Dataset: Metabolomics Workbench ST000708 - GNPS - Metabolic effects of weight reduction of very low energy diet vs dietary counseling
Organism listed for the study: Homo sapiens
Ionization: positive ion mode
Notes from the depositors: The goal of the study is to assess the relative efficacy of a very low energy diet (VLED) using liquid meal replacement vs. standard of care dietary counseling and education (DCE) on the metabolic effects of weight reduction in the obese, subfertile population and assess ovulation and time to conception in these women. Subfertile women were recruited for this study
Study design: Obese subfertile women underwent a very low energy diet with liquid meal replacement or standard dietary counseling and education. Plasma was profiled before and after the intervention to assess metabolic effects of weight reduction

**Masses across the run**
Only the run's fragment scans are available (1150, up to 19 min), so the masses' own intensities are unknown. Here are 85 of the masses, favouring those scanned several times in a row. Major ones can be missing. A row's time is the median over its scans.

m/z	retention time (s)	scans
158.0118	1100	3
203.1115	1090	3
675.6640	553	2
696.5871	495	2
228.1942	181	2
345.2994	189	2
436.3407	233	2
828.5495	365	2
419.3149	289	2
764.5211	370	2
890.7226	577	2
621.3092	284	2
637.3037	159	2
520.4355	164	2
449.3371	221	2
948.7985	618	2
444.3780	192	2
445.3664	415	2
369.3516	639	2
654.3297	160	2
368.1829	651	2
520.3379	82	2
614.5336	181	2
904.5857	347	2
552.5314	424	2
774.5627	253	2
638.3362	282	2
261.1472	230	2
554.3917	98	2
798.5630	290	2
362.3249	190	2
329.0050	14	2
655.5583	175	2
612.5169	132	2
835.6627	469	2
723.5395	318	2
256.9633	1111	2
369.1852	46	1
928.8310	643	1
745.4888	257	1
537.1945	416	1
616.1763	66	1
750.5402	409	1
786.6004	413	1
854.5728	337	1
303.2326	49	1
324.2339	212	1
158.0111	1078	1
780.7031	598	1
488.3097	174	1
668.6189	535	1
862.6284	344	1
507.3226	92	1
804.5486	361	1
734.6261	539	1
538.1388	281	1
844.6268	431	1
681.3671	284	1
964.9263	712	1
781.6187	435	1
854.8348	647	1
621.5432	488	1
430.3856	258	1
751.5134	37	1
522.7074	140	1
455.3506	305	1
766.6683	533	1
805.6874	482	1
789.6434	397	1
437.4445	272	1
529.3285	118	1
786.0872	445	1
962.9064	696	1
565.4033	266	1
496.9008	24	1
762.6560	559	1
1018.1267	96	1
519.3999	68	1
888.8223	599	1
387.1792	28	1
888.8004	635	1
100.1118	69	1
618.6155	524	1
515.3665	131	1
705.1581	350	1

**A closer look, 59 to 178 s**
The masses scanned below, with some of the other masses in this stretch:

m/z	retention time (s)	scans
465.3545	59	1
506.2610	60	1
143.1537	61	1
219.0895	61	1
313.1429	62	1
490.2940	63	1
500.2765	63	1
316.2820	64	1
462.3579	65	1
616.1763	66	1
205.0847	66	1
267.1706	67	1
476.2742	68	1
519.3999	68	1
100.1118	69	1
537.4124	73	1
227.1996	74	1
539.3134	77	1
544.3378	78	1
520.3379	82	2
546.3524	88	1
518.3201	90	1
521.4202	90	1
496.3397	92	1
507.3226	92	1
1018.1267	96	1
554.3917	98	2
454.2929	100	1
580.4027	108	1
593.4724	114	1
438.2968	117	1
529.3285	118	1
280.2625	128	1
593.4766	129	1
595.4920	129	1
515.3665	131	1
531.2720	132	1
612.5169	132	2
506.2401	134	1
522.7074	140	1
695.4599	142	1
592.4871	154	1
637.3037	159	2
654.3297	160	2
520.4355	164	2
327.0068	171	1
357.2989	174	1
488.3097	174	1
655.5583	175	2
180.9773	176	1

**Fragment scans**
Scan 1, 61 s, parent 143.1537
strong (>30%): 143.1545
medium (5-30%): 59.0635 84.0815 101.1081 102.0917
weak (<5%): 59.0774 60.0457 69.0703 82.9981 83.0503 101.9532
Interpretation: Tentative composition C8H19N2+. Another ion of the same compound would help confirm this.

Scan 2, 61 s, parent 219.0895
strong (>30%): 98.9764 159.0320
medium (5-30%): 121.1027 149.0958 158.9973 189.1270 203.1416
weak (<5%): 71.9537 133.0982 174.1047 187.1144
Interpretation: Reads as metal adduct ion. (p = 0.71)

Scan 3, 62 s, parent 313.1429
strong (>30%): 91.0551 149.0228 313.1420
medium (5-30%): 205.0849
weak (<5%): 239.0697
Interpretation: [M+H]+ of C19H20O4; probably Benzyl butyl phthalate, CCCCOC(=O)c1ccccc1C(=O)OCc1ccccc1 or a near isomer. (p = 0.81). Class: Benzene and substituted derivatives.
Structure candidates for C19H20O4 [M+H]+, most likely first:
  Benzyl butyl phthalate, CCCCOC(=O)c1ccccc1C(=O)OCc1ccccc1: 45%
  not listed: 55%
Peak formulas, by exact mass:
  149.0228 = C8H5O3+ loss of C11H16O
  205.0849 = C12H13O3+ loss of C7H8O
  239.0697 = C15H11O3+ loss of C4H10O
  313.1420 = C19H21O4+ (precursor)

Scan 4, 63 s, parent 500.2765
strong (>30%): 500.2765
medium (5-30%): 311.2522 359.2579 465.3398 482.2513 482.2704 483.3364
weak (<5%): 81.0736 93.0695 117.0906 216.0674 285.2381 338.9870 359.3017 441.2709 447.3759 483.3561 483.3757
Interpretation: lysophosphatidylethanolamine; LPE 20:5; C25H42NO7P; [M+H]+.
Peak formulas, by exact mass:
  93.0695 = C7H9+
  117.0906 = C6H13O2+
  359.2579 = C23H35O3+ loss of C2H8NO4P
  500.2765 = C25H43NO7P+ (precursor)

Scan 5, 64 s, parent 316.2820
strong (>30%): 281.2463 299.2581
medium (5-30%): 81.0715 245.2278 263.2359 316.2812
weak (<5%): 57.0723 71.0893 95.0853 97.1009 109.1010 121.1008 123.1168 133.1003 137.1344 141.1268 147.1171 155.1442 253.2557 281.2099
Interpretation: Ion C18H38NO3+, likely [M+NH4]+ of C18H34O3; structure open. (p = 0.98). Class: Fatty Acyls.
Structure candidates for C18H34O3 [M+NH4]+, most likely first:
  10-Oxooctadecanoic acid, CCCCCCCCC(=O)CCCCCCCCC(=O)O: 19%
  FA 18:1+1O, CCCCCCCCC1OC1CCCCCCCC(=O)O: 13%
  9-Oxooctadecanoic acid, CCCCCCCCCC(=O)CCCCCCCC(=O)O: 10%
  8-oxo-octadecanoic acid, CCCCCCCCCCC(=O)CCCCCCC(=O)O: 3%
  12-Oxooctadecanoic acid, CCCCCCC(=O)CCCCCCCCCCC(=O)O: 3%
  not listed: 52%
Peak formulas, by exact mass:
  97.1009 = C7H13+
  123.1168 = C9H15+
  263.2359 = C18H31O+ loss of 2 H2O + NH3
  281.2463 = C18H33O2+ loss of H2O + NH3
  299.2581 = C18H35O3+ loss of NH3
  316.2812 = C18H38NO3+ (precursor)

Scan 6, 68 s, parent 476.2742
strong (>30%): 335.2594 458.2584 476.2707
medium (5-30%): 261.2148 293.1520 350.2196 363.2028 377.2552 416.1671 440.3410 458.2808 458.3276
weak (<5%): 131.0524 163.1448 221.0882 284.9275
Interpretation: [M+H]+ of LPE 18:3, C23H42NO7P (rule-based lipid annotation).
Peak formulas, by exact mass:
  293.1520 = C13H26O5P+ loss of C10H17NO2
  377.2552 = C22H35NO4+•
  476.2707 = C23H43NO7P+ (precursor)

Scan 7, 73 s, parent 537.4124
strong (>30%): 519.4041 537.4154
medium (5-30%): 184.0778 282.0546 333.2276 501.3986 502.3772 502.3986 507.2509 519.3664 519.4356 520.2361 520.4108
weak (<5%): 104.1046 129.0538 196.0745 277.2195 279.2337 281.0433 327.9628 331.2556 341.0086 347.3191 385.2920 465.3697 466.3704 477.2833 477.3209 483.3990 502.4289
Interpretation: Precursor loses H2O to 519.4041, H2O + NH3 to 502.3772.

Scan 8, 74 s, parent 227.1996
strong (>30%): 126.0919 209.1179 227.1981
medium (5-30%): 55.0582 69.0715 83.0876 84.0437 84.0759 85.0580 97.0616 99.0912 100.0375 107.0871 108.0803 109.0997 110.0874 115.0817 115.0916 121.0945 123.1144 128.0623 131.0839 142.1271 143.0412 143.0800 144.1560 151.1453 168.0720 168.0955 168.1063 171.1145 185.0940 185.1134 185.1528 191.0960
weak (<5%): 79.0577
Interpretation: Precursor loses C3H6 to 185.1528.

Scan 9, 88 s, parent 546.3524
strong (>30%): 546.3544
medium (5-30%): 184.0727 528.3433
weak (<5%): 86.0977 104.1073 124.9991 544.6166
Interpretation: Fragments are those of a lysophosphatidylcholine. Mass fits LPC 20:3, C28H52NO7P, as [M+H]+.
Peak formulas, by exact mass:
  104.1073 = C5H14NO+
  124.9991 = C2H6O4P+
  184.0727 = C5H15NO4P+
  528.3433 = C28H51NO6P+ loss of H2O
  546.3544 = C28H53NO7P+ (precursor)

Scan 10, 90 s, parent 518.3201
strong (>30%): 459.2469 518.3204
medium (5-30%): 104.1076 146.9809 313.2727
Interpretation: Ion formula C24H50NNaO7P+; adduct and structure open. (p = 1.00). Class: Glycerophospholipids.
Peak formulas, by exact mass:
  104.1076 = C5H14NO+
  146.9809 = C2H5NaO4P+
  313.2727 = C19H37O3+
  459.2469 = C21H41NaO7P+ loss of C3H9N
  518.3204 = C24H50NNaO7P+ (precursor)

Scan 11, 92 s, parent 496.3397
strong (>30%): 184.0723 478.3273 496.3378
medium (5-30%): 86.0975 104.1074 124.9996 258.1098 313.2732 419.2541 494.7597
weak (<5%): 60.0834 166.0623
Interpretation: [M+H]+ of LPC 16:0, C24H50NO7P (rule-based lipid annotation). The spectrum gives chain length, not branching or attachment site.
Peak formulas, by exact mass:
  104.1074 = C5H14NO+
  124.9996 = C2H6O4P+
  166.0623 = C5H13NO3P+
  184.0723 = C5H15NO4P+
  258.1098 = C8H21NO6P+
  313.2732 = C19H37O3+ loss of C5H14NO4P
  419.2541 = C21H40O6P+
  478.3273 = C24H49NO6P+ loss of H2O
  496.3378 = C24H51NO7P+ (precursor)

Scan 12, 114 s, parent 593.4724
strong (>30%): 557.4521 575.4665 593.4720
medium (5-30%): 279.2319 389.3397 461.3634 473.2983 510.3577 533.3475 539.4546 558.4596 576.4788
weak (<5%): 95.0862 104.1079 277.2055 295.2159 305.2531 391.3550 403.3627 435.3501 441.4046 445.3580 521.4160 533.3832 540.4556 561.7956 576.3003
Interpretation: Ion formula C36H65O6+; adduct and structure open. (p = 0.96).
Peak formulas, by exact mass:
  279.2319 = C18H31O2+
  389.3397 = C26H45O2+
  391.3550 = C26H47O2+
  461.3634 = C29H49O4+ loss of C7H16O2
  557.4521 = C36H61O4+ loss of 2 H2O
  558.4596 = C36H62O4+•
  575.4665 = C36H63O5+ loss of H2O
  593.4720 = C36H65O6+ (precursor)

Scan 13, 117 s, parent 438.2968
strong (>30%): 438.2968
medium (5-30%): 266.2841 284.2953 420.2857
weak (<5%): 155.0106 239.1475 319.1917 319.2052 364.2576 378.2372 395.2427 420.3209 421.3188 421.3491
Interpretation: Tentative: LPE O-16:1 (C21H44NO6P, [M+H]+). (ether lysophosphatidylethanolamine).
Peak formulas, by exact mass:
  155.0106 = C3H8O5P+
  266.2841 = C18H36N+ loss of C3H9O6P
  284.2953 = C18H38NO+ loss of C3H7O5P
  420.2857 = C21H43NO5P+ loss of H2O
  438.2968 = C21H45NO6P+ (precursor)

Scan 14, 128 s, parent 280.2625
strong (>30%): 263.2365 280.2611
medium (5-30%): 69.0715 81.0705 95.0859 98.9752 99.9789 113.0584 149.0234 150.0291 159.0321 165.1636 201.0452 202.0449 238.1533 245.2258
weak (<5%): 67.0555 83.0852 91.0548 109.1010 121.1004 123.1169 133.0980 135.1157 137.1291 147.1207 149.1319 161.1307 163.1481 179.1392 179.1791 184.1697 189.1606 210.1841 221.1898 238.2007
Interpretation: Ion formula C18H34NO+; adduct and structure open. (p = 0.99).
Peak formulas, by exact mass:
  81.0705 = C6H9+ loss of C12H25NO
  83.0852 = C6H11+ loss of C12H23NO
  91.0548 = C7H7+
  95.0859 = C7H11+ loss of C11H23NO
  109.1010 = C8H13+ loss of C10H21NO
  121.1004 = C9H13+ loss of C9H21NO
  123.1169 = C9H15+ loss of C9H19NO
  135.1157 = C10H15+ loss of C8H19NO
  149.1319 = C11H17+ loss of C7H17NO
  163.1481 = C12H19+ loss of C6H15NO
  165.1636 = C12H21+ loss of C6H13NO
  179.1791 = C13H23+ loss of C5H11NO
  184.1697 = C11H22NO+ loss of C7H12
  210.1841 = C13H24NO+ loss of C5H10
  221.1898 = C15H25O+ loss of C3H9N
  245.2258 = C18H29+ loss of H2O + NH3
  263.2365 = C18H31O+ loss of NH3
  280.2611 = C18H34NO+ (precursor)

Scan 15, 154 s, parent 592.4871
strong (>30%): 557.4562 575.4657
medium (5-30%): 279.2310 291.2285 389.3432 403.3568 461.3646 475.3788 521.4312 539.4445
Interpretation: Ion C36H66NO5+, likely [M+NH4]+ of C36H62O5; structure open. (p = 0.93).
Peak formulas, by exact mass:
  279.2310 = C18H31O2+
  403.3568 = C27H47O2+ loss of C9H19NO3
  475.3788 = C30H51O4+ loss of C6H15NO
  521.4312 = C36H57O2+
  539.4445 = C36H59O3+ loss of 2 H2O + NH3
  557.4562 = C36H61O4+ loss of H2O + NH3
  575.4657 = C36H63O5+ loss of NH3

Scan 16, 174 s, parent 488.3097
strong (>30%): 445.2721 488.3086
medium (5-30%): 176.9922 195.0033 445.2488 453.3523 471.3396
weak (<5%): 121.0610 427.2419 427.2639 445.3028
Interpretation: Ion formula C23H48NNaO6P+; adduct and structure open.

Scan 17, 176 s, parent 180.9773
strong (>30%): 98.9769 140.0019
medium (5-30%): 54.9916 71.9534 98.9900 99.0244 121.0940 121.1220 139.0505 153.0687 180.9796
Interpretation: Reads as inorganic or metal-containing ion. (p = 0.80)

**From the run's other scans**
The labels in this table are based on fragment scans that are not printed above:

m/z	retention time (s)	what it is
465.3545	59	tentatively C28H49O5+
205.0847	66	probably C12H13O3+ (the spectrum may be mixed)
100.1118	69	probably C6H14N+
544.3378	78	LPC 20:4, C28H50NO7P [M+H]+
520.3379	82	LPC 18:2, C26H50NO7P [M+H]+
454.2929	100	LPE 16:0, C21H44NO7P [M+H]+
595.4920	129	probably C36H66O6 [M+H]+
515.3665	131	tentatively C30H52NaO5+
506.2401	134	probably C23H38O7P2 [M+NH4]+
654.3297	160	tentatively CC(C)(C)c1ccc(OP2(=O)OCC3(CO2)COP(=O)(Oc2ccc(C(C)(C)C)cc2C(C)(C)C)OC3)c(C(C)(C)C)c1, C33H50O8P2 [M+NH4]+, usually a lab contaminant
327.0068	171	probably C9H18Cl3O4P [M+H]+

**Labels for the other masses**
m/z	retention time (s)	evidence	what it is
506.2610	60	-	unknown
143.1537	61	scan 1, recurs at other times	tentatively C8H19N2+ (perhaps background, or a peak's tail)
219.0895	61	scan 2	probably a metal adduct ion
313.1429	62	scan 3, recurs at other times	likely Benzyl butyl phthalate or an isomer, C19H20O4 [M+H]+, usually a lab contaminant (perhaps background, or a peak's tail)
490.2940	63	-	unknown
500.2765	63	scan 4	LPE 20:5, C25H42NO7P [M+H]+
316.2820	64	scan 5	probably C18H34O3 [M+NH4]+
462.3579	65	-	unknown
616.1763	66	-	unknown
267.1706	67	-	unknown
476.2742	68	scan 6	LPE 18:3, C23H42NO7P [M+H]+
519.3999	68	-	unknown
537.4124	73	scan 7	unknown
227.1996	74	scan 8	unknown
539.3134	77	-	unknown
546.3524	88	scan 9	LPC 20:3, C28H52NO7P [M+H]+
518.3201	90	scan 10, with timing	probably [M+Na]+ of the molecule that gives 496.3397 (LPC 16:0)
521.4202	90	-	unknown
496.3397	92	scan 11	LPC 16:0, C24H50NO7P [M+H]+
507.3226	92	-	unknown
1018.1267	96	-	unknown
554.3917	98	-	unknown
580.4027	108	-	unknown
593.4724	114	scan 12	C36H65O6+
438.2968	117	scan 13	tentatively LPE O-16:1 or an isomer, C21H44NO6P [M+H]+
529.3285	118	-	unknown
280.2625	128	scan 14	C18H34NO+
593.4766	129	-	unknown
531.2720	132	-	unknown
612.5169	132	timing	probably [M+NH4]+ of the molecule that gives 595.4920 (C36H66O6)
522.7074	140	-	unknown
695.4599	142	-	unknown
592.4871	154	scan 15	probably C36H62O5 [M+NH4]+
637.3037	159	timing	probably [M+H]+ of the molecule that gives 654.3297 (C33H50O8P2), usually a lab contaminant
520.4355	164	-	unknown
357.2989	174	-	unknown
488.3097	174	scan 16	probably C23H48NNaO6P+
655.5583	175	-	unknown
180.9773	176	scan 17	probably an inorganic or metal-containing ion

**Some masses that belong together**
- At 92 s, 2 masses probably come from one molecule, LPC 16:0 (C24H50NO7P): 496.3397 [M+H]+ and 518.3201 [M+Na]+.
- At 129 s, 2 masses probably come from one molecule, C36H66O6: 595.4920 [M+H]+ and 612.5169 [M+NH4]+.
- At 160 s, 2 masses probably come from one molecule, tentatively CC(C)(C)c1ccc(OP2(=O)OCC3(CO2)COP(=O)(Oc2ccc(C(C)(C)C)cc2C(C)(C)C)OC3)c(C(C)(C)C)c1 (C33H50O8P2), usually a lab contaminant: 654.3297 [M+NH4]+ and 637.3037 [M+H]+.